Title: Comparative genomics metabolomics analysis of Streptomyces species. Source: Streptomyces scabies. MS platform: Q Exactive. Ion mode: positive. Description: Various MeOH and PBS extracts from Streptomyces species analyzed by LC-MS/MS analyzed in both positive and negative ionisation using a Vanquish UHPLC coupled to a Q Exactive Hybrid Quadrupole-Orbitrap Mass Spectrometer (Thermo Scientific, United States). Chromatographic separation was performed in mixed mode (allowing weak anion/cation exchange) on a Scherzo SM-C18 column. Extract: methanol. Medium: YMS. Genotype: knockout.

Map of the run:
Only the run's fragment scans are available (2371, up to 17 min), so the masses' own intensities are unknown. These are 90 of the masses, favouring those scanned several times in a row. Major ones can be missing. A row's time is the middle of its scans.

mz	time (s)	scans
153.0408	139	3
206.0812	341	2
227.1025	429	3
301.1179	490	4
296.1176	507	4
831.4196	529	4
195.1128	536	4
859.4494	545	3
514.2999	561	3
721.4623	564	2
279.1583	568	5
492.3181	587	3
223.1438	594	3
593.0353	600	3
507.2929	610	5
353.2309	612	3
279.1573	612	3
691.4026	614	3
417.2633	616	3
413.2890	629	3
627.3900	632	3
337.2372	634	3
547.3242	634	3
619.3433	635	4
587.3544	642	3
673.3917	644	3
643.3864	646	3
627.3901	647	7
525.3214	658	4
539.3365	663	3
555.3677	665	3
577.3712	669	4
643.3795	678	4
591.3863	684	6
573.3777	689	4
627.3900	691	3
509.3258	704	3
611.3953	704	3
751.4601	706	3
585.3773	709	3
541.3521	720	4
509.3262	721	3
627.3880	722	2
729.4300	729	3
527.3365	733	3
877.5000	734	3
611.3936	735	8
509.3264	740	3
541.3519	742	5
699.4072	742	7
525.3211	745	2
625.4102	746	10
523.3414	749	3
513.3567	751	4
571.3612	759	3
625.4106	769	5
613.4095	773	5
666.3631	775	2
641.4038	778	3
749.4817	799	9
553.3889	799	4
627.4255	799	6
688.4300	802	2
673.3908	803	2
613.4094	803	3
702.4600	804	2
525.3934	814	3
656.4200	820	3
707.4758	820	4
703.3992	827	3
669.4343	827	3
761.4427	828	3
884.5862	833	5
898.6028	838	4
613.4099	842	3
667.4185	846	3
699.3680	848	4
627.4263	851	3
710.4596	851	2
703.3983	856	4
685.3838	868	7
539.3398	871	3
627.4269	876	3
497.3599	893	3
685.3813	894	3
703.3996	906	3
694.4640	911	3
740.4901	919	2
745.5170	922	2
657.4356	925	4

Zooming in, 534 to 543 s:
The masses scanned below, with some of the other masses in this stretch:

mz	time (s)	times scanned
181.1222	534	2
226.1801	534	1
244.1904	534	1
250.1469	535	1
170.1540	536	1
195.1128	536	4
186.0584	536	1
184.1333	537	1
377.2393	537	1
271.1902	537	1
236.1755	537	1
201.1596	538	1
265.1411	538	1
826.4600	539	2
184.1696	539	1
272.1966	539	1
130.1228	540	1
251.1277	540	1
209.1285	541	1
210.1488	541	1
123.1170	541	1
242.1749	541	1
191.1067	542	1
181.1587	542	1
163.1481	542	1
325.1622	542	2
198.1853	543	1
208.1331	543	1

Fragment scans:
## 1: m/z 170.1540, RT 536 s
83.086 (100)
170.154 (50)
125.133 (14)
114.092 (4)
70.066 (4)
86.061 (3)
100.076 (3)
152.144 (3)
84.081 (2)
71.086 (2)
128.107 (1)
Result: The ion is C10H20NO+.
Peak formulas, by exact mass:
170.154 C10H20NO+ precursor
125.133 C9H17+ (loss of CH3NO)
114.092 C6H12NO+ (loss of C4H8)
83.086 C6H11+ (loss of C4H9NO)

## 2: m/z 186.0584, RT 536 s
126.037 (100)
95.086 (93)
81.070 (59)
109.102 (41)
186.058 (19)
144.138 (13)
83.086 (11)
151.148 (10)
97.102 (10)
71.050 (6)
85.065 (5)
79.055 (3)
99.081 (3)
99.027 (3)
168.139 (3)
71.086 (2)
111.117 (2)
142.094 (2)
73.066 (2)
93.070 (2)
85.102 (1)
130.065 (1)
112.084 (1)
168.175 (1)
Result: [M+H]+ of C8H11NO2S, probably CC(=O)OCCc1scnc1C.
Candidates for C8H11NO2S [M+H]+, with the chance of each:
CC(=O)OCCc1scnc1C (0.75)
other (0.25)
Peak formulas, by exact mass:
186.058 C8H12NO2S+ precursor
126.037 C6H8NS+ (*CCc1scnc1C)
95.086 C7H11+ (loss of CHNO2S)
85.065 C5H9O+ (loss of C3H3NOS)
83.086 C6H11+ (loss of C2HNO2S)
81.070 C6H9+ (loss of C2H3NO2S)
71.050 C4H7O+ (loss of C4H5NOS)

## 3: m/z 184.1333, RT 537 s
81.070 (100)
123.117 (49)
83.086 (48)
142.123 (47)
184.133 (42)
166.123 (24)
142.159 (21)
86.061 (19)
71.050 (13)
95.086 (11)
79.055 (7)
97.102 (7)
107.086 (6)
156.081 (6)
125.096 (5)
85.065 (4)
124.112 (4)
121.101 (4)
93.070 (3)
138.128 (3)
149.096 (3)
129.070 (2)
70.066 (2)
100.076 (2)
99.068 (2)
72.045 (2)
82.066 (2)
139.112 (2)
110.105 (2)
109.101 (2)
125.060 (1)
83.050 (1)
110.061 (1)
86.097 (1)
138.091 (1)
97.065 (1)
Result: The ion is C10H18NO2+.
Peak formulas, by exact mass:
184.133 C10H18NO2+ precursor
166.123 C10H16NO+ (loss of H2O)
142.123 C8H16NO+ (loss of C2H2O)
125.096 C8H13O+ (loss of C2H5NO)
124.112 C8H14N+ (loss of C2H4O2)
123.117 C9H15+ (loss of CH3NO2)
107.086 C8H11+ (loss of C2H7NO2)
97.102 C7H13+ (loss of C3H5NO2)
95.086 C7H11+ (loss of C3H7NO2)
86.061 C4H8NO+ (loss of C6H10O)
85.065 C5H9O+ (loss of C5H9NO)
83.086 C6H11+ (loss of C4H7NO2)
81.070 C6H9+ (loss of C4H9NO2)
79.055 C6H7+ (loss of C4H11NO2)
71.050 C4H7O+ (loss of C6H11NO)

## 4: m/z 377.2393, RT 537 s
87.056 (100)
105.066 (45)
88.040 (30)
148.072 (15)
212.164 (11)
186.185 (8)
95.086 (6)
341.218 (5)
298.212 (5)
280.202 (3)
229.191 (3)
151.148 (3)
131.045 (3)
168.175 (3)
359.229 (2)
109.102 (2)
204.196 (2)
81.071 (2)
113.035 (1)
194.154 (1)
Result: Ion formula probably C16H33N4O6+.
Peak formulas, by exact mass:
341.218 C16H29N4O4+ (loss of 2 H2O)
298.212 C15H28N3O3+ (loss of CH5NO3)
212.164 C12H22NO2+ (loss of C4H11N3O4)
186.185 C11H24NO+ (loss of C5H9N3O5)
148.072 C4H10N3O3+
105.066 C3H9N2O2+
95.086 C7H11+
88.040 C3H6NO2+
87.056 C3H7N2O+

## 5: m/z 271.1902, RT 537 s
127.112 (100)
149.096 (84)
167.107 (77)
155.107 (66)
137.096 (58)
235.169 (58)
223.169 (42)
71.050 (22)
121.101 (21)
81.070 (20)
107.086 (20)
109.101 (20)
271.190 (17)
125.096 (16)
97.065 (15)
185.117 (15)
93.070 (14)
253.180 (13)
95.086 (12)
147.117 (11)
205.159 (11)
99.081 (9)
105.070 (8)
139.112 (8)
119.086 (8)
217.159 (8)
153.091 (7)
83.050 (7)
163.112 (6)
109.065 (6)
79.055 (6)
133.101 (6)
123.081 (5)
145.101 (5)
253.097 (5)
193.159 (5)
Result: C15H27O4+; most likely C15H26O4 as [M+H]+. No structure assigned.
Peak formulas, by exact mass:
271.190 C15H27O4+ precursor
253.180 C15H25O3+ (loss of H2O)
235.169 C15H23O2+ (loss of 2 H2O)
223.169 C14H23O2+ (loss of CH4O2)
217.159 C15H21O+ (loss of 3 H2O)
205.159 C14H21O+
193.159 C13H21O+ (loss of C2H6O3)
185.117 C10H17O3+ (loss of C5H10O)
167.107 C10H15O2+ (loss of C5H12O2)
155.107 C9H15O2+ (loss of C6H12O2)
153.091 C9H13O2+ (loss of C6H14O2)
149.096 C10H13O+
147.117 C11H15+
145.101 C11H13+
139.112 C9H15O+ (loss of C6H12O3)
137.096 C9H13O+ (loss of C6H14O3)
133.101 C10H13+
127.112 C8H15O+ (loss of C7H12O3)
125.096 C8H13O+ (loss of C7H14O3)
123.081 C8H11O+ (loss of C7H16O3)
121.101 C9H13+ (loss of C6H14O4)
119.086 C9H11+
109.101 C8H13+ (loss of C7H14O4)
109.065 C7H9O+ (loss of C8H18O3)
107.086 C8H11+ (loss of C7H16O4)
105.070 C8H9+
99.081 C6H11O+ (loss of C9H16O3)
97.065 C6H9O+ (loss of C9H18O3)
95.086 C7H11+ (loss of C8H16O4)
93.070 C7H9+ (loss of C8H18O4)
83.050 C5H7O+ (loss of C10H20O3)
81.070 C6H9+ (loss of C9H18O4)
79.055 C6H7+ (loss of C9H20O4)
71.050 C4H7O+

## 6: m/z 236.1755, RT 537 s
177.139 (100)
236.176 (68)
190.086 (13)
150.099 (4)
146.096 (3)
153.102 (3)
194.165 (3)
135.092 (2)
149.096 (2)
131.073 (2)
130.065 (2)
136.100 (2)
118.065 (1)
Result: The ion is C13H22N3O+.
Peak formulas, by exact mass:
236.176 C13H22N3O+ precursor
177.139 C11H17N2+ (loss of C2H5NO)

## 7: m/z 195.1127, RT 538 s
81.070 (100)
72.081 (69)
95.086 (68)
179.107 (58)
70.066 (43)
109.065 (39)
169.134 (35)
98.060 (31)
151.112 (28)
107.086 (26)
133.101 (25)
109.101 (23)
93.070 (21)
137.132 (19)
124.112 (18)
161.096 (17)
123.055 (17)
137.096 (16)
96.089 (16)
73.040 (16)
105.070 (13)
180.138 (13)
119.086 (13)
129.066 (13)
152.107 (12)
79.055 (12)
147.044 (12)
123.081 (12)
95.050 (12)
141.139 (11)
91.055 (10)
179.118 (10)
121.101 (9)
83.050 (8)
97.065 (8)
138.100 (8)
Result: Ion formula probably C10H15N2O2+.
Peak formulas, by exact mass:
152.107 C9H14NO+ (loss of HNCO)
137.096 C9H13O+ (loss of CH2N2O)
129.066 C5H9N2O2+ (loss of C5H6)
124.112 C8H14N+ (loss of C2HNO2)
123.081 C8H11O+ (loss of C2H4N2O)
123.055 C6H7N2O+ (loss of C4H8O)
121.101 C9H13+ (loss of CH2N2O2)
119.086 C9H11+ (loss of CH4N2O2)
109.101 C8H13+ (loss of C2H2N2O2)
109.065 C7H9O+ (loss of C3H6N2O)
107.086 C8H11+ (loss of C2H4N2O2)
105.070 C8H9+ (loss of C2H6N2O2)
98.060 C5H8NO+ (loss of C5H7NO)
97.065 C6H9O+ (loss of C4H6N2O)
95.086 C7H11+ (loss of C3H4N2O2)
95.050 C6H7O+ (loss of C4H8N2O)
93.070 C7H9+ (loss of C3H6N2O2)
91.055 C7H7+ (loss of C3H8N2O2)
83.050 C5H7O+ (loss of C5H8N2O)
81.070 C6H9+ (loss of C4H6N2O2)
79.055 C6H7+ (loss of C4H8N2O2)
73.040 C2H5N2O+ (loss of C8H10O)
72.081 C4H10N+ (loss of C6H5NO2)
70.066 C4H8N+ (loss of C6H7NO2)

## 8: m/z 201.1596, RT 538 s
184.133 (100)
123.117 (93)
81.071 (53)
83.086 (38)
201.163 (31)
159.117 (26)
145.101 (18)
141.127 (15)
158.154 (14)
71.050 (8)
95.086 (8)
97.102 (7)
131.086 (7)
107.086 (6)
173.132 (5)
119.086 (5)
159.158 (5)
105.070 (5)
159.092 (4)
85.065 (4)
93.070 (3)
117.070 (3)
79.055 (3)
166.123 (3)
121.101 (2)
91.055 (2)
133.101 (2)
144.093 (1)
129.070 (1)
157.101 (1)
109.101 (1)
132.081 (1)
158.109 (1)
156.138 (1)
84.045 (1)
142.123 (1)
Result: C10H21N2O2+; most likely C10H20N2O2 as [M+H]+. No structure assigned.
Candidates for C10H20N2O2 [M+H]+, with the chance of each:
8-oxononylurea, CC(=O)CCCCCCCNC(N)=O (0.42)
other (0.58)
Peak formulas, by exact mass:
184.133 C10H18NO2+ (loss of NH3)
158.154 C9H20NO+ (loss of HNCO)
141.127 C9H17O+ (loss of CH4N2O)
123.117 C9H15+ (loss of CH6N2O2)
119.086 C9H11+
107.086 C8H11+
105.070 C8H9+
97.102 C7H13+ (loss of C3H8N2O2)
95.086 C7H11+ (loss of C3H10N2O2)
83.086 C6H11+ (loss of C4H10N2O2)
81.071 C6H9+ (loss of C4H12N2O2)
71.050 C4H7O+ (loss of C6H14N2O)

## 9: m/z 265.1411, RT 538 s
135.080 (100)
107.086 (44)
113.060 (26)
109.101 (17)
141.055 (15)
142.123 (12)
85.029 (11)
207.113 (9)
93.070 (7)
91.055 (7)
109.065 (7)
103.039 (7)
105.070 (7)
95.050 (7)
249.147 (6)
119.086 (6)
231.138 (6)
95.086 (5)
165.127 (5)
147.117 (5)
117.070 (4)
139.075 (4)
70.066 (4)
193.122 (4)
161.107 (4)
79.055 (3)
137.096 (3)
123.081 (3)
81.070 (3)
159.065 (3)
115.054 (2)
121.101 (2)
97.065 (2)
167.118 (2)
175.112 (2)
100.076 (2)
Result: Fragments with one fitting formula: 165.127 C11H17O+, 142.123 C8H16NO+, 141.055 C7H9O3+, 113.060 C6H9O2+, 109.101 C8H13+, 109.065 C7H9O+, 107.086 C8H11+, 103.039 C4H7O3+, 95.086 C7H11+, 95.050 C6H7O+, 93.070 C7H9+, 85.029 C4H5O2+.

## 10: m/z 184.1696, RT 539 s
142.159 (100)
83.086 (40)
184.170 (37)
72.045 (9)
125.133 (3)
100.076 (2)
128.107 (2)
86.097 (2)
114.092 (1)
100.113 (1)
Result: C11H22NO+; most likely C11H21NO as [M+H]+. No structure assigned.
Candidates for C11H21NO [M+H]+, with the chance of each:
N-non-8-enylacetamide, C=CCCCCCCCNC(C)=O (0.18)
other (0.82)
Peak formulas, by exact mass:
184.170 C11H22NO+ precursor
142.159 C9H20N+ (loss of C2H2O)
83.086 C6H11+ (loss of C5H11NO)
72.045 C3H6NO+ (loss of C8H16)

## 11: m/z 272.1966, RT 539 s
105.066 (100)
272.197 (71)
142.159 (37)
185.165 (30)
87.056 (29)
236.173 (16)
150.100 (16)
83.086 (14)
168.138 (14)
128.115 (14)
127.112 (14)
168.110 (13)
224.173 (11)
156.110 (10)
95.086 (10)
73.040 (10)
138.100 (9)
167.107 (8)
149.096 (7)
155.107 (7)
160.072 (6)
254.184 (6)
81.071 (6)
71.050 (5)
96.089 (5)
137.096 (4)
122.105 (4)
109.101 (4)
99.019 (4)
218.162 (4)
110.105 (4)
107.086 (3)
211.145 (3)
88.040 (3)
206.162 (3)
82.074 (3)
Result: Candidate ion formulas, none certain: C13H26N3O3+ 0.88. Top candidate: [M+H]+ of C13H25N3O3. Assuming C13H26N3O3+: fragment formulas: 185.165 C10H21N2O+, 168.138 C10H18NO+, 167.107 C10H15O2+, 160.072 C5H10N3O3+, 155.107 C9H15O2+, 149.096 C10H13O+, 142.159 C9H20N+, 137.096 C9H13O+, 127.112 C8H15O+, 109.101 C8H13+, 105.066 C3H9N2O2+, 95.086 C7H11+, 87.056 C3H7N2O+, 83.086 C6H11+, 81.071 C6H9+, 73.040 C2H5N2O+, 71.050 C4H7O+.

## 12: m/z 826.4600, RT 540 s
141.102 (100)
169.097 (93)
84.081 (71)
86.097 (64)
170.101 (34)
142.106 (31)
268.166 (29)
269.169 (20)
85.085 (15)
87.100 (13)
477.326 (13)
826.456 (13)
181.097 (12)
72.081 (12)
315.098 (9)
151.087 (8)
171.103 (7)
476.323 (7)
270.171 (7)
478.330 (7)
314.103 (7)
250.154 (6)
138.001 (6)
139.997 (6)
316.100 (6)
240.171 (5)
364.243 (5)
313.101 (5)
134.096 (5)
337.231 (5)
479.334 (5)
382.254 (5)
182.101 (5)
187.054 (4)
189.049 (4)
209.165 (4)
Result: Fragments with one fitting formula: 169.097 C8H13N2O2+, 151.087 C8H11N2O+, 141.102 C7H13N2O+, 86.097 C5H12N+, 84.081 C5H10N+.

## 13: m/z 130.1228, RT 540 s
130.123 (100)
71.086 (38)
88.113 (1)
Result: The ion is C7H16NO+.
Peak formulas, by exact mass:
130.123 C7H16NO+ precursor
71.086 C5H11+ (loss of C2H5NO)

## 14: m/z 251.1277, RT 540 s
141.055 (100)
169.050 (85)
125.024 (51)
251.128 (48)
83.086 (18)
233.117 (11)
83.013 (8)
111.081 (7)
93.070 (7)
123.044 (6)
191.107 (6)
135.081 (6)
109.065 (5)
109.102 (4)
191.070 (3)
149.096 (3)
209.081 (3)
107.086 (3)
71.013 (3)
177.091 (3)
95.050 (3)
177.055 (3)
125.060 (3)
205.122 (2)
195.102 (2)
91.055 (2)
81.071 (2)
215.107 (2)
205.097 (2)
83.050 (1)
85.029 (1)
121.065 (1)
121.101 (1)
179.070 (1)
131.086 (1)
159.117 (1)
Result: C14H19O4+; most likely C14H18O4 as [M+H]+. No structure assigned.
Peak formulas, by exact mass:
251.128 C14H19O4+ precursor
233.117 C14H17O3+ (loss of H2O)
191.107 C12H15O2+ (loss of C2H4O2)
169.050 C8H9O4+ (loss of C6H10)
141.055 C7H9O3+ (loss of C7H10O)
135.081 C9H11O+ (loss of C5H8O3)
125.024 C6H5O3+ (loss of C8H14O)
123.044 C7H7O2+ (loss of C7H12O2)
111.081 C7H11O+ (loss of C7H8O3)
109.065 C7H9O+ (loss of C7H10O3)
93.070 C7H9+ (loss of C7H10O4)
83.086 C6H11+ (loss of C8H8O4)
83.013 C4H3O2+ (loss of C10H16O2)

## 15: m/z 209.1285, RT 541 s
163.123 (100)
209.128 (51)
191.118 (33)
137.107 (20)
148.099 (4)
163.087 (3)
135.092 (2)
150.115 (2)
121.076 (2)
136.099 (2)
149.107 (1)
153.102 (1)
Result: The ion is C11H17N2O2+.
Peak formulas, by exact mass:
209.128 C11H17N2O2+ precursor
191.118 C11H15N2O+ (loss of H2O)
163.123 C10H15N2+ (loss of CH2O2)
137.107 C8H13N2+ (loss of C3H4O2)

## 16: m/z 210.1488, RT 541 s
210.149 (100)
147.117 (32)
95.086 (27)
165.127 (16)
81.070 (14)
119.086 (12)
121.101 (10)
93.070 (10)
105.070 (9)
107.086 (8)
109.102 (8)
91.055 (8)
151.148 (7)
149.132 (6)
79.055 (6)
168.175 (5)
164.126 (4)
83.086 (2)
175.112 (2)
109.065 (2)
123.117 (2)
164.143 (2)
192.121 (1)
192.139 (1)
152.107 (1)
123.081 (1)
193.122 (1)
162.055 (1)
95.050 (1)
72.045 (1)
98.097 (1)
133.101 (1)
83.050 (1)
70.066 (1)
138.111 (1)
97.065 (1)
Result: The ion is C12H20NO2+.
Peak formulas, by exact mass:
210.149 C12H20NO2+ precursor
193.122 C12H17O2+ (loss of NH3)
192.139 C12H18NO+ (loss of H2O)
175.112 C12H15O+ (loss of H2O + NH3)
165.127 C11H17O+ (loss of CH3NO)
164.143 C11H18N+ (loss of CH2O2)
152.107 C9H14NO+ (loss of C3H6O)
151.148 C11H19+ (loss of CHNO2)
149.132 C11H17+ (loss of CH3NO2)
147.117 C11H15+ (loss of CH5NO2)
123.117 C9H15+ (loss of C3H5NO2)
123.081 C8H11O+ (loss of C4H9NO)
121.101 C9H13+ (loss of C3H7NO2)
119.086 C9H11+ (loss of C3H9NO2)
109.102 C8H13+ (loss of C4H7NO2)
109.065 C7H9O+ (loss of C5H11NO)
107.086 C8H11+ (loss of C4H9NO2)
105.070 C8H9+ (loss of C4H11NO2)
95.086 C7H11+ (loss of C5H9NO2)
93.070 C7H9+ (loss of C5H11NO2)
91.055 C7H7+ (loss of C5H13NO2)
83.086 C6H11+ (loss of C6H9NO2)
81.070 C6H9+ (loss of C6H11NO2)
79.055 C6H7+ (loss of C6H13NO2)

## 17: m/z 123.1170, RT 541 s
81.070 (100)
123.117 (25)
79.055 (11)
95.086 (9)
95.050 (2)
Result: The ion is C9H15+.
Peak formulas, by exact mass:
123.117 C9H15+ precursor
95.086 C7H11+ (loss of C2H4)
81.070 C6H9+ (loss of C3H6)
79.055 C6H7+ (loss of C3H8)

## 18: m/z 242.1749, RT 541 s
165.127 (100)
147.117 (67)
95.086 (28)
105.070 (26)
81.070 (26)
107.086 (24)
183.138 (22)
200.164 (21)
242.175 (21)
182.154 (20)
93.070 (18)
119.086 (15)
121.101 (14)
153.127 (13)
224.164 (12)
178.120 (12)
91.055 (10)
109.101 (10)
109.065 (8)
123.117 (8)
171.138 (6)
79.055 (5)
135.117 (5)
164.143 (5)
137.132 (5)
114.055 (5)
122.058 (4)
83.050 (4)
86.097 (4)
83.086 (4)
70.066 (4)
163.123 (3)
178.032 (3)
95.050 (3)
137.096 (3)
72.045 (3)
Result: C13H24NO3+; most likely C13H23NO3 as [M+H]+. No structure assigned.
Peak formulas, by exact mass:
242.175 C13H24NO3+ precursor
224.164 C13H22NO2+ (loss of H2O)
200.164 C11H22NO2+ (loss of C2H2O)
183.138 C11H19O2+ (loss of C2H5NO)
182.154 C11H20NO+ (loss of C2H4O2)
171.138 C10H19O2+ (loss of C3H5NO)
165.127 C11H17O+ (loss of C2H7NO2)
164.143 C11H18N+ (loss of C2H6O3)
153.127 C10H17O+ (loss of C3H7NO2)
147.117 C11H15+
137.132 C10H17+ (loss of C3H7NO3)
135.117 C10H15+ (loss of C3H9NO3)
123.117 C9H15+ (loss of C4H9NO3)
121.101 C9H13+ (loss of C4H11NO3)
119.086 C9H11+
114.055 C5H8NO2+ (loss of C8H16O)
109.101 C8H13+ (loss of C5H11NO3)
109.065 C7H9O+ (loss of C6H15NO2)
107.086 C8H11+ (loss of C5H13NO3)
105.070 C8H9+
95.086 C7H11+ (loss of C6H13NO3)
93.070 C7H9+ (loss of C6H15NO3)
91.055 C7H7+
83.050 C5H7O+ (loss of C8H17NO2)
81.070 C6H9+ (loss of C7H15NO3)
79.055 C6H7+ (loss of C7H17NO3)

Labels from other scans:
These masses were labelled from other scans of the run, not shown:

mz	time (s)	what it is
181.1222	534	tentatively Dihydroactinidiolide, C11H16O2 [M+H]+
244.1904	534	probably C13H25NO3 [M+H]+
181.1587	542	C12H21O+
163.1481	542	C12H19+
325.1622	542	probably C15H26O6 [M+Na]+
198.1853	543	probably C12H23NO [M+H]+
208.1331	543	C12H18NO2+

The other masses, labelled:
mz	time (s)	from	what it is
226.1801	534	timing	probably [M+H-H2O]+ of the molecule that gives 244.1904 (C13H25NO3)
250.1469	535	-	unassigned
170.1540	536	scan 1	C10H20NO+
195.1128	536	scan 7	tentatively C10H15N2O2+
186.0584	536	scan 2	likely CC(=O)OCCc1scnc1C, C8H11NO2S [M+H]+
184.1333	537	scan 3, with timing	probably [M+H-NH3]+ of the molecule that gives 201.1596 (C10H20N2O2)
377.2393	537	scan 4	tentatively C16H33N4O6+
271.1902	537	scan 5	probably C15H26O4 [M+H]+
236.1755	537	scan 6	C13H22N3O+
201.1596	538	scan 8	probably C10H20N2O2 [M+H]+
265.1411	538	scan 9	unassigned
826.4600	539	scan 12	unassigned
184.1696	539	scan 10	probably C11H21NO [M+H]+
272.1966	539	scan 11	unassigned
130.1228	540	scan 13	C7H16NO+
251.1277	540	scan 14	probably C14H18O4 [M+H]+
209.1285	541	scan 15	C11H17N2O2+
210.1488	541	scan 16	C12H20NO2+
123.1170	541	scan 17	C9H15+
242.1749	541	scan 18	probably C13H23NO3 [M+H]+
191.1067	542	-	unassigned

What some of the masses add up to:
- At 534 s, 2 masses probably come from one molecule, C13H25NO3: 244.1904 [M+H]+ and 226.1801 [M+H-H2O]+.
- At 538 s, 2 masses probably come from one molecule, C10H20N2O2: 201.1596 [M+H]+ and 184.1333 [M+H-NH3]+.